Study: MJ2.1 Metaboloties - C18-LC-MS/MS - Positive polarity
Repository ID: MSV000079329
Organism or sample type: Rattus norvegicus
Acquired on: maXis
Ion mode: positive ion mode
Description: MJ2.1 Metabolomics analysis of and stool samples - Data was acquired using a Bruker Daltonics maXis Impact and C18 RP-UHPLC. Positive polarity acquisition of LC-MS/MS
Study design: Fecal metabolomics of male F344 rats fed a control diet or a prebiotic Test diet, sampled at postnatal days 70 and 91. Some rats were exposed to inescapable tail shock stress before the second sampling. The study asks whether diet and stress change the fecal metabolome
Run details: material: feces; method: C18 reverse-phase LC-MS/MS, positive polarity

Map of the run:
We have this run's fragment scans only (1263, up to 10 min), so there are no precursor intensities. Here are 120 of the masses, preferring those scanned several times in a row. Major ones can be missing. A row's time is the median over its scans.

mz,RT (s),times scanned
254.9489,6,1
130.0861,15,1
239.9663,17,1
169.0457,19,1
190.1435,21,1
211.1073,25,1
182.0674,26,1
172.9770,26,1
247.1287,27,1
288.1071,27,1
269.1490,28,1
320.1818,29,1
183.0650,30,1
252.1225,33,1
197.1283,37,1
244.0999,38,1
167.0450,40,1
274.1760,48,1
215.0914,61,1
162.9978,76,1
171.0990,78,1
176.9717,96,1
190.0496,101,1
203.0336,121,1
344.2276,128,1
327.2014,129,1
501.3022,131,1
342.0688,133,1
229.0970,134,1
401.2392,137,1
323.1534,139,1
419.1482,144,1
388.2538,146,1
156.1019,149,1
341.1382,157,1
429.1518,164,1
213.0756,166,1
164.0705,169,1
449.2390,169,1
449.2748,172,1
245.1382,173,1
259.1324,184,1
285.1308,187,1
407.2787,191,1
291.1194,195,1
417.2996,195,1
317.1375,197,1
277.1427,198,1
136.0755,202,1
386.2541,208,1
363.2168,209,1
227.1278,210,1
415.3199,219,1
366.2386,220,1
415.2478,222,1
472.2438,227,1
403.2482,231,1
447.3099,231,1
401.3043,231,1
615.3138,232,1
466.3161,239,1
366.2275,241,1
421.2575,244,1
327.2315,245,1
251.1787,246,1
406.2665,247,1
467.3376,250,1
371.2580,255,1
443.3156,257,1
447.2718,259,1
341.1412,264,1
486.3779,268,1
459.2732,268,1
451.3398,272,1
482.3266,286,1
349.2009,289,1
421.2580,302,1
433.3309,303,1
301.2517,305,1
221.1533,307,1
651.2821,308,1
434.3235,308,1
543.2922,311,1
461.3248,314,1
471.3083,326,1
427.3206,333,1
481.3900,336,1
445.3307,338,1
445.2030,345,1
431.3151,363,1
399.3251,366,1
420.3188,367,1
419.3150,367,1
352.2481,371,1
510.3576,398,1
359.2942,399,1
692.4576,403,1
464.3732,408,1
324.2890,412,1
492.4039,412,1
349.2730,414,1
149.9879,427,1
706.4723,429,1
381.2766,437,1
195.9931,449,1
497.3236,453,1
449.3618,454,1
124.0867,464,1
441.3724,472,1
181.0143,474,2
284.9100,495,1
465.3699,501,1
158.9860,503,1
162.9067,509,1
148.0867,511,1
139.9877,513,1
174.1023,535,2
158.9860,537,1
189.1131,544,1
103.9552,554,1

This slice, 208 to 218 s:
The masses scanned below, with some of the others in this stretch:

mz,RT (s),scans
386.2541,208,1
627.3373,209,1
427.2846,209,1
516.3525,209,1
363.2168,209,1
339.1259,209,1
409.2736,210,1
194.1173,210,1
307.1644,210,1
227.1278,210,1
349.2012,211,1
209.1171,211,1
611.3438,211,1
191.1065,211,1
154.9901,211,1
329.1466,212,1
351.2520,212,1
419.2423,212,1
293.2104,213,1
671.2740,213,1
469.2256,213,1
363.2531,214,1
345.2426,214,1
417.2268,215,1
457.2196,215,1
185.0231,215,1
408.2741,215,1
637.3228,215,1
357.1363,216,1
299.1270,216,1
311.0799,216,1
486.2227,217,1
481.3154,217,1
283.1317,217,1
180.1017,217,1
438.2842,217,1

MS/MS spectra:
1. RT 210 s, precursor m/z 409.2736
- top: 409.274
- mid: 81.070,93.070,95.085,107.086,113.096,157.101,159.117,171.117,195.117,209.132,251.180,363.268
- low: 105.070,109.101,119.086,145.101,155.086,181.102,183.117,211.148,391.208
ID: Composition C27H37O3+; not identified further. Estimated probability 0.98.
Annotated peaks:
81.070 C6H9+
93.070 C7H9+
95.085 C7H11+
105.070 C8H9+
107.086 C8H11+
109.101 C8H13+
113.096 C7H13O+
119.086 C9H11+
145.101 C11H13+
155.086 C12H11+
157.101 C12H13+
159.117 C12H15+
171.117 C13H15+
183.117 C14H15+
195.117 C15H15+
209.132 C16H17+
211.148 C16H19+
251.180 C19H23+
363.268 C26H35O+ (CH2O2 lost)
409.274 precursor

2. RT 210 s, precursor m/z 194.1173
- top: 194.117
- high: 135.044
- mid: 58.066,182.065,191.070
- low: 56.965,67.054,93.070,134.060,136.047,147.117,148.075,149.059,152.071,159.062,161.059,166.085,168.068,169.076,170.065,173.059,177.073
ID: Ion C11H16NO2+, likely [M+H]+ of C11H15NO2; structure open. Estimated probability 0.96.
Annotated peaks:
58.066 C3H8N+
135.044 C8H7O2+ (C3H9N lost)
148.075 C9H10NO+ (C2H6O lost)
152.071 C8H10NO2+ (C3H6 lost)
194.117 precursor
Ranked candidates for C11H15NO2 [M+H]+:
1,3-Benzodioxolylbutanamine, CCC(N)Cc1ccc2c(c1)OCO2 6%
CCC(N)Cc1ccc2cc1OCO2 6%
CNC(C)Cc1cccc(C(=O)O)c1 (in silico) 4%
something else 84%

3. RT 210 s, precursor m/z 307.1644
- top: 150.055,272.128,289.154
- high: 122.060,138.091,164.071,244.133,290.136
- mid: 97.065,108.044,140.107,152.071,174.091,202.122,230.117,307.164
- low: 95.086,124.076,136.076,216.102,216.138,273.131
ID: Composition C16H23N2O4+; not identified further. Estimated probability 0.98.
Annotated peaks:
95.086 C7H11+
97.065 C6H9O+
108.044 C6H6NO+
122.060 C7H8NO+
124.076 C7H10NO+
136.076 C8H10NO+
138.091 C8H12NO+
140.107 C8H14NO+
150.055 C8H8NO2+
152.071 C8H10NO2+
164.071 C9H10NO2+
174.091 C11H12NO+
202.122 C13H16NO+
216.102 C13H14NO2+ (C3H9NO2 lost)
216.138 C14H18NO+ (C2H5NO3 lost)
230.117 C14H16NO2+ (C2H7NO2 lost)
244.133 C15H18NO2+ (CH5NO2 lost)
272.128 C16H18NO3+ (H2O + NH3 lost)
289.154 C16H21N2O3+ (H2O lost)
307.164 precursor

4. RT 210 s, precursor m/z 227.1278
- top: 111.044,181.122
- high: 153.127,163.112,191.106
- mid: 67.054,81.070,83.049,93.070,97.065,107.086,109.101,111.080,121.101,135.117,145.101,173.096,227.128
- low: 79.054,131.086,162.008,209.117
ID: Composition C12H19O4+; not identified further. Estimated probability 1.00.
Annotated peaks:
67.054 C5H7+
79.054 C6H7+
81.070 C6H9+
83.049 C5H7O+
93.070 C7H9+
97.065 C6H9O+
107.086 C8H11+
109.101 C8H13+
111.044 C6H7O2+
111.080 C7H11O+
121.101 C9H13+
131.086 C10H11+
135.117 C10H15+ (C2H4O4 lost)
145.101 C11H13+
153.127 C10H17O+ (C2H2O3 lost)
163.112 C11H15O+ (CH2O2 + H2O lost)
173.096 C12H13O+ (3 H2O lost)
181.122 C11H17O2+ (CH2O2 lost)
191.106 C12H15O2+ (2 H2O lost)
209.117 C12H17O3+ (H2O lost)
227.128 precursor

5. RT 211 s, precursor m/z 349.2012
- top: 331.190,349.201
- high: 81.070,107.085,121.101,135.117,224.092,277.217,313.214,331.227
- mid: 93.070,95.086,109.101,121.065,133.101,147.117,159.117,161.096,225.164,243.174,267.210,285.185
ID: Ion C20H29O5+, likely [M+H]+ of C20H28O5; structure open. Estimated probability 0.85.
Annotated peaks:
81.070 C6H9+
93.070 C7H9+
95.086 C7H11+
107.085 C8H11+
109.101 C8H13+
121.065 C8H9O+
121.101 C9H13+
133.101 C10H13+
135.117 C10H15+
147.117 C11H15+
159.117 C12H15+
161.096 C11H13O+
225.164 C17H21+
243.174 C17H23O+
277.217 C18H29O2+ (C2O3 lost)
285.185 C19H25O2+ (CH2O2 + H2O lost)
331.190 C20H27O4+ (H2O lost)
349.201 precursor

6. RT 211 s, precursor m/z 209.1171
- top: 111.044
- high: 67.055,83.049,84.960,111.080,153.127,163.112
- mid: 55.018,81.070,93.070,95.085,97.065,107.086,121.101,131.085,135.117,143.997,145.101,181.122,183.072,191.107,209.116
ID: Composition C12H17O3+; not identified further. Estimated probability 1.00.
Annotated peaks:
55.018 C3H3O+
67.055 C5H7+
81.070 C6H9+
83.049 C5H7O+
93.070 C7H9+
95.085 C7H11+
97.065 C6H9O+
107.086 C8H11+
111.044 C6H7O2+ (C6H10O lost)
111.080 C7H11O+ (C5H6O2 lost)
121.101 C9H13+ (C3H4O3 lost)
131.085 C10H11+ (C2H6O3 lost)
135.117 C10H15+ (C2H2O3 lost)
145.101 C11H13+ (CH2O2 + H2O lost)
153.127 C10H17O+ (C2O2 lost)
163.112 C11H15O+ (CH2O2 lost)
181.122 C11H17O2+ (CO lost)
191.107 C12H15O2+ (H2O lost)
209.116 precursor

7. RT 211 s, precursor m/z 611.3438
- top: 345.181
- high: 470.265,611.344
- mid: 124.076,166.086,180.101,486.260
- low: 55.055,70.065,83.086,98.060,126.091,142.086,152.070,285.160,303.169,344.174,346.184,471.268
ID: Ion C33H47N4O7+, likely [M+H]+ of C33H46N4O7; structure open. Estimated probability 0.88. Class: Tetrapyrroles and derivatives.
Annotated peaks:
83.086 C6H11+
124.076 C7H10NO+
126.091 C7H12NO+
142.086 C7H12NO2+
166.086 C9H12NO2+
180.101 C10H14NO2+
303.169 C17H23N2O3+
345.181 C19H25N2O4+
470.265 C26H36N3O5+
486.260 C26H36N3O6+
611.344 precursor
Ranked candidates for C33H46N4O7 [M+H]+:
CCC1C(C=C2NC(Cc3[nH]c(CC4NC(=O)C(C(C)O)=C4C)c(C)c3CCC(=O)O)=C(CCC(=O)O)C2C)NC(=O)C1C 9%
CCC1C(CC2=NC(Cc3[nH]c(CC4NC(=O)C(CCO)=C4C)c(C)c3CCC(=O)O)C(CCC(=O)O)=C2C)NC(=O)C1C (in silico) 7%
CCC1=C(C)C(Cc2[nH]c(Cc3[nH]c(CC4NC(=O)C(C)C4CCO)c(C)c3CCC(=O)O)c(CCC(=O)O)c2C)NC1=O (in silico) 4%
something else 80%

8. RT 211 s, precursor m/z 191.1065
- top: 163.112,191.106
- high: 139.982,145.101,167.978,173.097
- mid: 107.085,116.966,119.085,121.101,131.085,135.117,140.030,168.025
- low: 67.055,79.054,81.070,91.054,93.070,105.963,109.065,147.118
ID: Composition C12H15O2+; not identified further. Estimated probability 1.00.
Annotated peaks:
67.055 C5H7+
79.054 C6H7+
81.070 C6H9+
91.054 C7H7+
93.070 C7H9+ (C5H6O2 lost)
107.085 C8H11+ (C4H4O2 lost)
109.065 C7H9O+ (C5H6O lost)
119.085 C9H11+ (C3H4O2 lost)
121.101 C9H13+ (C3H2O2 lost)
131.085 C10H11+ (C2H4O2 lost)
135.117 C10H15+ (C2O2 lost)
145.101 C11H13+ (CH2O2 lost)
147.118 C11H15+ (CO2 lost)
163.112 C11H15O+ (CO lost)
173.097 C12H13O+ (H2O lost)
191.106 precursor

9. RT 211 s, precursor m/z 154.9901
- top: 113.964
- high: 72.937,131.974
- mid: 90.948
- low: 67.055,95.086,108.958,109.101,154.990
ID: Reads as inorganic or metal-containing ion. Estimated probability 0.80.

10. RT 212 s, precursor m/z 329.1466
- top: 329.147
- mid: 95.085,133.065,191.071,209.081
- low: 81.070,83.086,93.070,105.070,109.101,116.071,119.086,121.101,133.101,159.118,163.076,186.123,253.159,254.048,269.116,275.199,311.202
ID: Composition C16H22N2NaO4+; not identified further. This ion alone may not settle the call. Estimated probability 0.94.
Annotated peaks:
81.070 C6H9+
83.086 C6H11+
93.070 C7H9+
95.085 C7H11+
105.070 C8H9+
109.101 C8H13+
116.071 C5H10NO2+
119.086 C9H11+
121.101 C9H13+
133.065 C9H9O+
133.101 C10H13+
159.118 C12H15+
163.076 C10H11O2+
191.071 C11H11O3+
209.081 C11H13O4+
329.147 precursor

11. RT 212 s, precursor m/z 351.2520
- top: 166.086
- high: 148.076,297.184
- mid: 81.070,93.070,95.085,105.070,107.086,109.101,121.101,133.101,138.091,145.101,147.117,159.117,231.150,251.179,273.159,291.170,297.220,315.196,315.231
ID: Ion C21H35O4+, likely [M+H]+ of C21H34O4; structure open.

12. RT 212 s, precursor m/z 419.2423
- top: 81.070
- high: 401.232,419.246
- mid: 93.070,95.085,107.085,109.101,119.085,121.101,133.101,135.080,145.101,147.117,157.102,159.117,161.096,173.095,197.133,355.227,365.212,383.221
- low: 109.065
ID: Composition C24H35O6+; not identified further. Estimated probability 1.00. Class: Steroids and steroid derivatives.
Annotated peaks:
81.070 C6H9+
93.070 C7H9+
95.085 C7H11+
107.085 C8H11+
109.065 C7H9O+
109.101 C8H13+
119.085 C9H11+
121.101 C9H13+
133.101 C10H13+
135.080 C9H11O+
145.101 C11H13+
147.117 C11H15+
157.102 C12H13+
159.117 C12H15+
161.096 C11H13O+
197.133 C15H17+
355.227 C23H31O3+ (CH2O2 + H2O lost)
365.212 C24H29O3+ (3 H2O lost)
383.221 C24H31O4+ (2 H2O lost)
401.232 C24H33O5+ (H2O lost)
419.246 precursor

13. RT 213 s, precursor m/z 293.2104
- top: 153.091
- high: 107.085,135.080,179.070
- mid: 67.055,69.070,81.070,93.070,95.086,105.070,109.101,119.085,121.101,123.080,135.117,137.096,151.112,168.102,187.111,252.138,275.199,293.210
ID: Composition C18H29O3+; not identified further. Estimated probability 0.99.
Annotated peaks:
67.055 C5H7+
69.070 C5H9+
81.070 C6H9+
93.070 C7H9+
95.086 C7H11+
105.070 C8H9+
107.085 C8H11+
109.101 C8H13+
119.085 C9H11+
121.101 C9H13+
123.080 C8H11O+
135.080 C9H11O+
135.117 C10H15+
137.096 C9H13O+
151.112 C10H15O+
153.091 C9H13O2+
179.070 C10H11O3+
293.210 precursor

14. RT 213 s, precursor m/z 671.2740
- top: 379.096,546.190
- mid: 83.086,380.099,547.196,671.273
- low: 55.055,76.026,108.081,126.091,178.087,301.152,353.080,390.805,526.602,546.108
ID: Fragments with one fitting formula: 126.091 C7H12NO+, 83.086 C6H11+. Formula candidates: C41H39N2O7+, score 0.12.

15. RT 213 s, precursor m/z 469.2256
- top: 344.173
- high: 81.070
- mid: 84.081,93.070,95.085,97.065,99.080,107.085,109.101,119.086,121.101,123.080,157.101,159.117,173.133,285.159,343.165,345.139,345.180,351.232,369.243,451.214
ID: Fragments with one fitting formula: 173.133 C13H17+, 159.117 C12H15+, 157.101 C12H13+, 123.080 C8H11O+, 121.101 C9H13+, 119.086 C9H11+, 109.101 C8H13+, 107.085 C8H11+, 99.080 C6H11O+, 97.065 C6H9O+, 95.085 C7H11+, 93.070 C7H9+, 84.081 C5H10N+, 81.070 C6H9+. Possible markers: 84.081 (lysine or pipecolate immonium).

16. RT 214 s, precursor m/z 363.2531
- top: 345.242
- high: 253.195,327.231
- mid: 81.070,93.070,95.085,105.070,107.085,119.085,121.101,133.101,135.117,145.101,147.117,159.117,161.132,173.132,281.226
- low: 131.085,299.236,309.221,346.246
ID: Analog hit: aphidicolin | CC1(CO)C(O)CCC2(C)C1CCC1CC3CC12CCC3(O)CO | [M+H-H2O]+ | delta +42.0106 | +C2H2O. Ion formula C22H35O4+. The formula is firmer than the structure.
Annotated peaks:
81.070 C6H9+
93.070 C7H9+
95.085 C7H11+
105.070 C8H9+
107.085 C8H11+
119.085 C9H11+
121.101 C9H13+
131.085 C10H11+
133.101 C10H13+
135.117 C10H15+
145.101 C11H13+
147.117 C11H15+
159.117 C12H15+
161.132 C12H17+
173.132 C13H17+
299.236 C21H31O+ (CH2O2 + H2O lost)
309.221 C22H29O+ (3 H2O lost)
327.231 C22H31O2+ (2 H2O lost)
345.242 C22H33O3+ (H2O lost)

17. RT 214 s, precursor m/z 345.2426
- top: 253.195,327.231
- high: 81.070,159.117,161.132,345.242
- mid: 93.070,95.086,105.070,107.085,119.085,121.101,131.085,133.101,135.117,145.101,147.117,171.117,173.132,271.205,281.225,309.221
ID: Level 3: related to the [M+H]+ ion of pregnenolone, CC(=O)C1CCC2C3CC=C4CC(O)CCC4(C)C3CCC12C, with +CO (+27.9949 Da). Ion C22H33O3+, neutral C22H32O3. Treat the relationship as a lead only.
Annotated peaks:
81.070 C6H9+
93.070 C7H9+
95.086 C7H11+
105.070 C8H9+
107.085 C8H11+
119.085 C9H11+
121.101 C9H13+
131.085 C10H11+
133.101 C10H13+
135.117 C10H15+
145.101 C11H13+
147.117 C11H15+
159.117 C12H15+
161.132 C12H17+
171.117 C13H15+
173.132 C13H17+
309.221 C22H29O+ (2 H2O lost)
327.231 C22H31O2+ (H2O lost)
345.242 precursor

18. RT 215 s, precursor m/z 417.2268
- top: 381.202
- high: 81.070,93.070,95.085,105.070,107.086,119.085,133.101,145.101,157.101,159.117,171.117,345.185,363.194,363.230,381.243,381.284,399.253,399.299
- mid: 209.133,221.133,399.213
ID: Composition C24H33O6+; not identified further. Estimated probability 1.00.
Annotated peaks:
81.070 C6H9+
93.070 C7H9+
95.085 C7H11+
105.070 C8H9+
107.086 C8H11+
119.085 C9H11+
133.101 C10H13+
145.101 C11H13+
157.101 C12H13+
159.117 C12H15+
171.117 C13H15+
209.133 C16H17+
221.133 C17H17+
345.185 C24H25O2+
363.194 C24H27O3+ (3 H2O lost)

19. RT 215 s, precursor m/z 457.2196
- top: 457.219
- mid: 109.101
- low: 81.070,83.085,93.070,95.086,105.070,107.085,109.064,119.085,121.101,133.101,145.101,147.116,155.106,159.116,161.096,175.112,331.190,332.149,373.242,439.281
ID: Best ion formula, uncertain: C24H34NaO7+. Estimated probability 0.60.
Annotated peaks:
81.070 C6H9+
83.085 C6H11+
93.070 C7H9+
95.086 C7H11+
105.070 C8H9+
107.085 C8H11+
109.064 C7H9O+
109.101 C8H13+
119.085 C9H11+
121.101 C9H13+
133.101 C10H13+
145.101 C11H13+
147.116 C11H15+
155.106 C9H15O2+
159.116 C12H15+
161.096 C11H13O+
175.112 C12H15O+
331.190 C20H27O4+
457.219 precursor

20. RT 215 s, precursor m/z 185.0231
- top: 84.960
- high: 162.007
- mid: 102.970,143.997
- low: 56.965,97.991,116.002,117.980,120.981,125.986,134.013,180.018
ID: Likely calcium adduct ion: CaC5H9N2O3+. Estimated probability 0.93.

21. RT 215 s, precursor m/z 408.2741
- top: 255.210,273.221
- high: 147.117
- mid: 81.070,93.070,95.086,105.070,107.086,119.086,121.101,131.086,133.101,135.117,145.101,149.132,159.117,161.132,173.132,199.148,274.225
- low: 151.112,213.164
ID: Ion C23H38NO5+, likely [M+NH4]+ of C23H34O5; structure open. Estimated probability 0.77.
Annotated peaks:
81.070 C6H9+
93.070 C7H9+
95.086 C7H11+
105.070 C8H9+
107.086 C8H11+
119.086 C9H11+
121.101 C9H13+
131.086 C10H11+
133.101 C10H13+
135.117 C10H15+
145.101 C11H13+
147.117 C11H15+
149.132 C11H17+
151.112 C10H15O+
159.117 C12H15+
161.132 C12H17+
173.132 C13H17+
199.148 C15H19+
213.164 C16H21+
255.210 C19H27+
273.221 C19H29O+

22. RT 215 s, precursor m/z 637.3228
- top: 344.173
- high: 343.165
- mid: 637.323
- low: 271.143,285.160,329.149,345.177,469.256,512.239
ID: Best ion formula, uncertain: C34H45N4O8+. This ion alone may not settle the call. Estimated probability 0.55.
Annotated peaks:
271.143 C16H19N2O2+
343.165 C19H23N2O4+
344.173 C19H24N2O4+•
637.323 precursor

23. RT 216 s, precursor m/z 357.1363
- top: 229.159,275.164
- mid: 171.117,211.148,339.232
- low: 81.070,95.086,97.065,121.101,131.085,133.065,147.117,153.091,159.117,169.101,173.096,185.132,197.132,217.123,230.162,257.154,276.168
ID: Formula candidates: C17H25O6S+, score 0.66. If right, neutral C17H24O6S, [M+H]+. Under C17H25O6S+: fragments: 275.164 C17H23O3+, 257.154 C17H21O2+, 229.159 C16H21O+, 217.123 C14H17O2+, 211.148 C16H19+, 197.132 C15H17+, 185.132 C14H17+, 173.096 C12H13O+, 171.117 C13H15+, 169.101 C13H13+, 159.117 C12H15+, 153.091 C9H13O2+, 147.117 C11H15+, 133.065 C9H9O+, 131.085 C10H11+, 121.101 C9H13+, 97.065 C6H9O+, 95.086 C7H11+, 81.070 C6H9+.

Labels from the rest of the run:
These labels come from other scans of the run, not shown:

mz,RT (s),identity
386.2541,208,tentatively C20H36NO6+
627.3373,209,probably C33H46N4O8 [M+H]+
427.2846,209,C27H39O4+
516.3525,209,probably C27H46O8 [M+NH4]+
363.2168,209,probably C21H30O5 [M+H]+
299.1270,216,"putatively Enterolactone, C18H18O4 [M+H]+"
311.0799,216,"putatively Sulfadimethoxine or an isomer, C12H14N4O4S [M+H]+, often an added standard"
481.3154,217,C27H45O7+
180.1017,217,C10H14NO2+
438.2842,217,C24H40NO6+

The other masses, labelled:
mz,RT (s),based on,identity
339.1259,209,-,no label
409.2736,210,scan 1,C27H37O3+
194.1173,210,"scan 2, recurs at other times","probably C11H15NO2 [M+H]+ (perhaps background, or a peak's tail)"
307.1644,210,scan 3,C16H23N2O4+
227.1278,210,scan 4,C12H19O4+
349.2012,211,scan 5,probably C20H28O5 [M+H]+
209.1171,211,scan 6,C12H17O3+
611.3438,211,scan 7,probably C33H46N4O7 [M+H]+
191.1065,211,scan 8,C12H15O2+
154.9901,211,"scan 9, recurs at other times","probably an inorganic or metal-containing ion (perhaps background, or a peak's tail)"
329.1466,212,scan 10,probably C16H22N2NaO4+
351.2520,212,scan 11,probably C21H34O4 [M+H]+
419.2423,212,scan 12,C24H35O6+
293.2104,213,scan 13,C18H29O3+
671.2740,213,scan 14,no label
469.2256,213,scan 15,no label
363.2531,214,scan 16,C22H35O4+
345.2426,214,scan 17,probably C22H32O3 [M+H]+
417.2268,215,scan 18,C24H33O6+
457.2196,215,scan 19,tentatively C24H34NaO7+
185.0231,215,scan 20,probably a calcium adduct ion
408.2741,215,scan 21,probably C23H34O5 [M+NH4]+
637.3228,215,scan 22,tentatively C34H45N4O8+
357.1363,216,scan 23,no label
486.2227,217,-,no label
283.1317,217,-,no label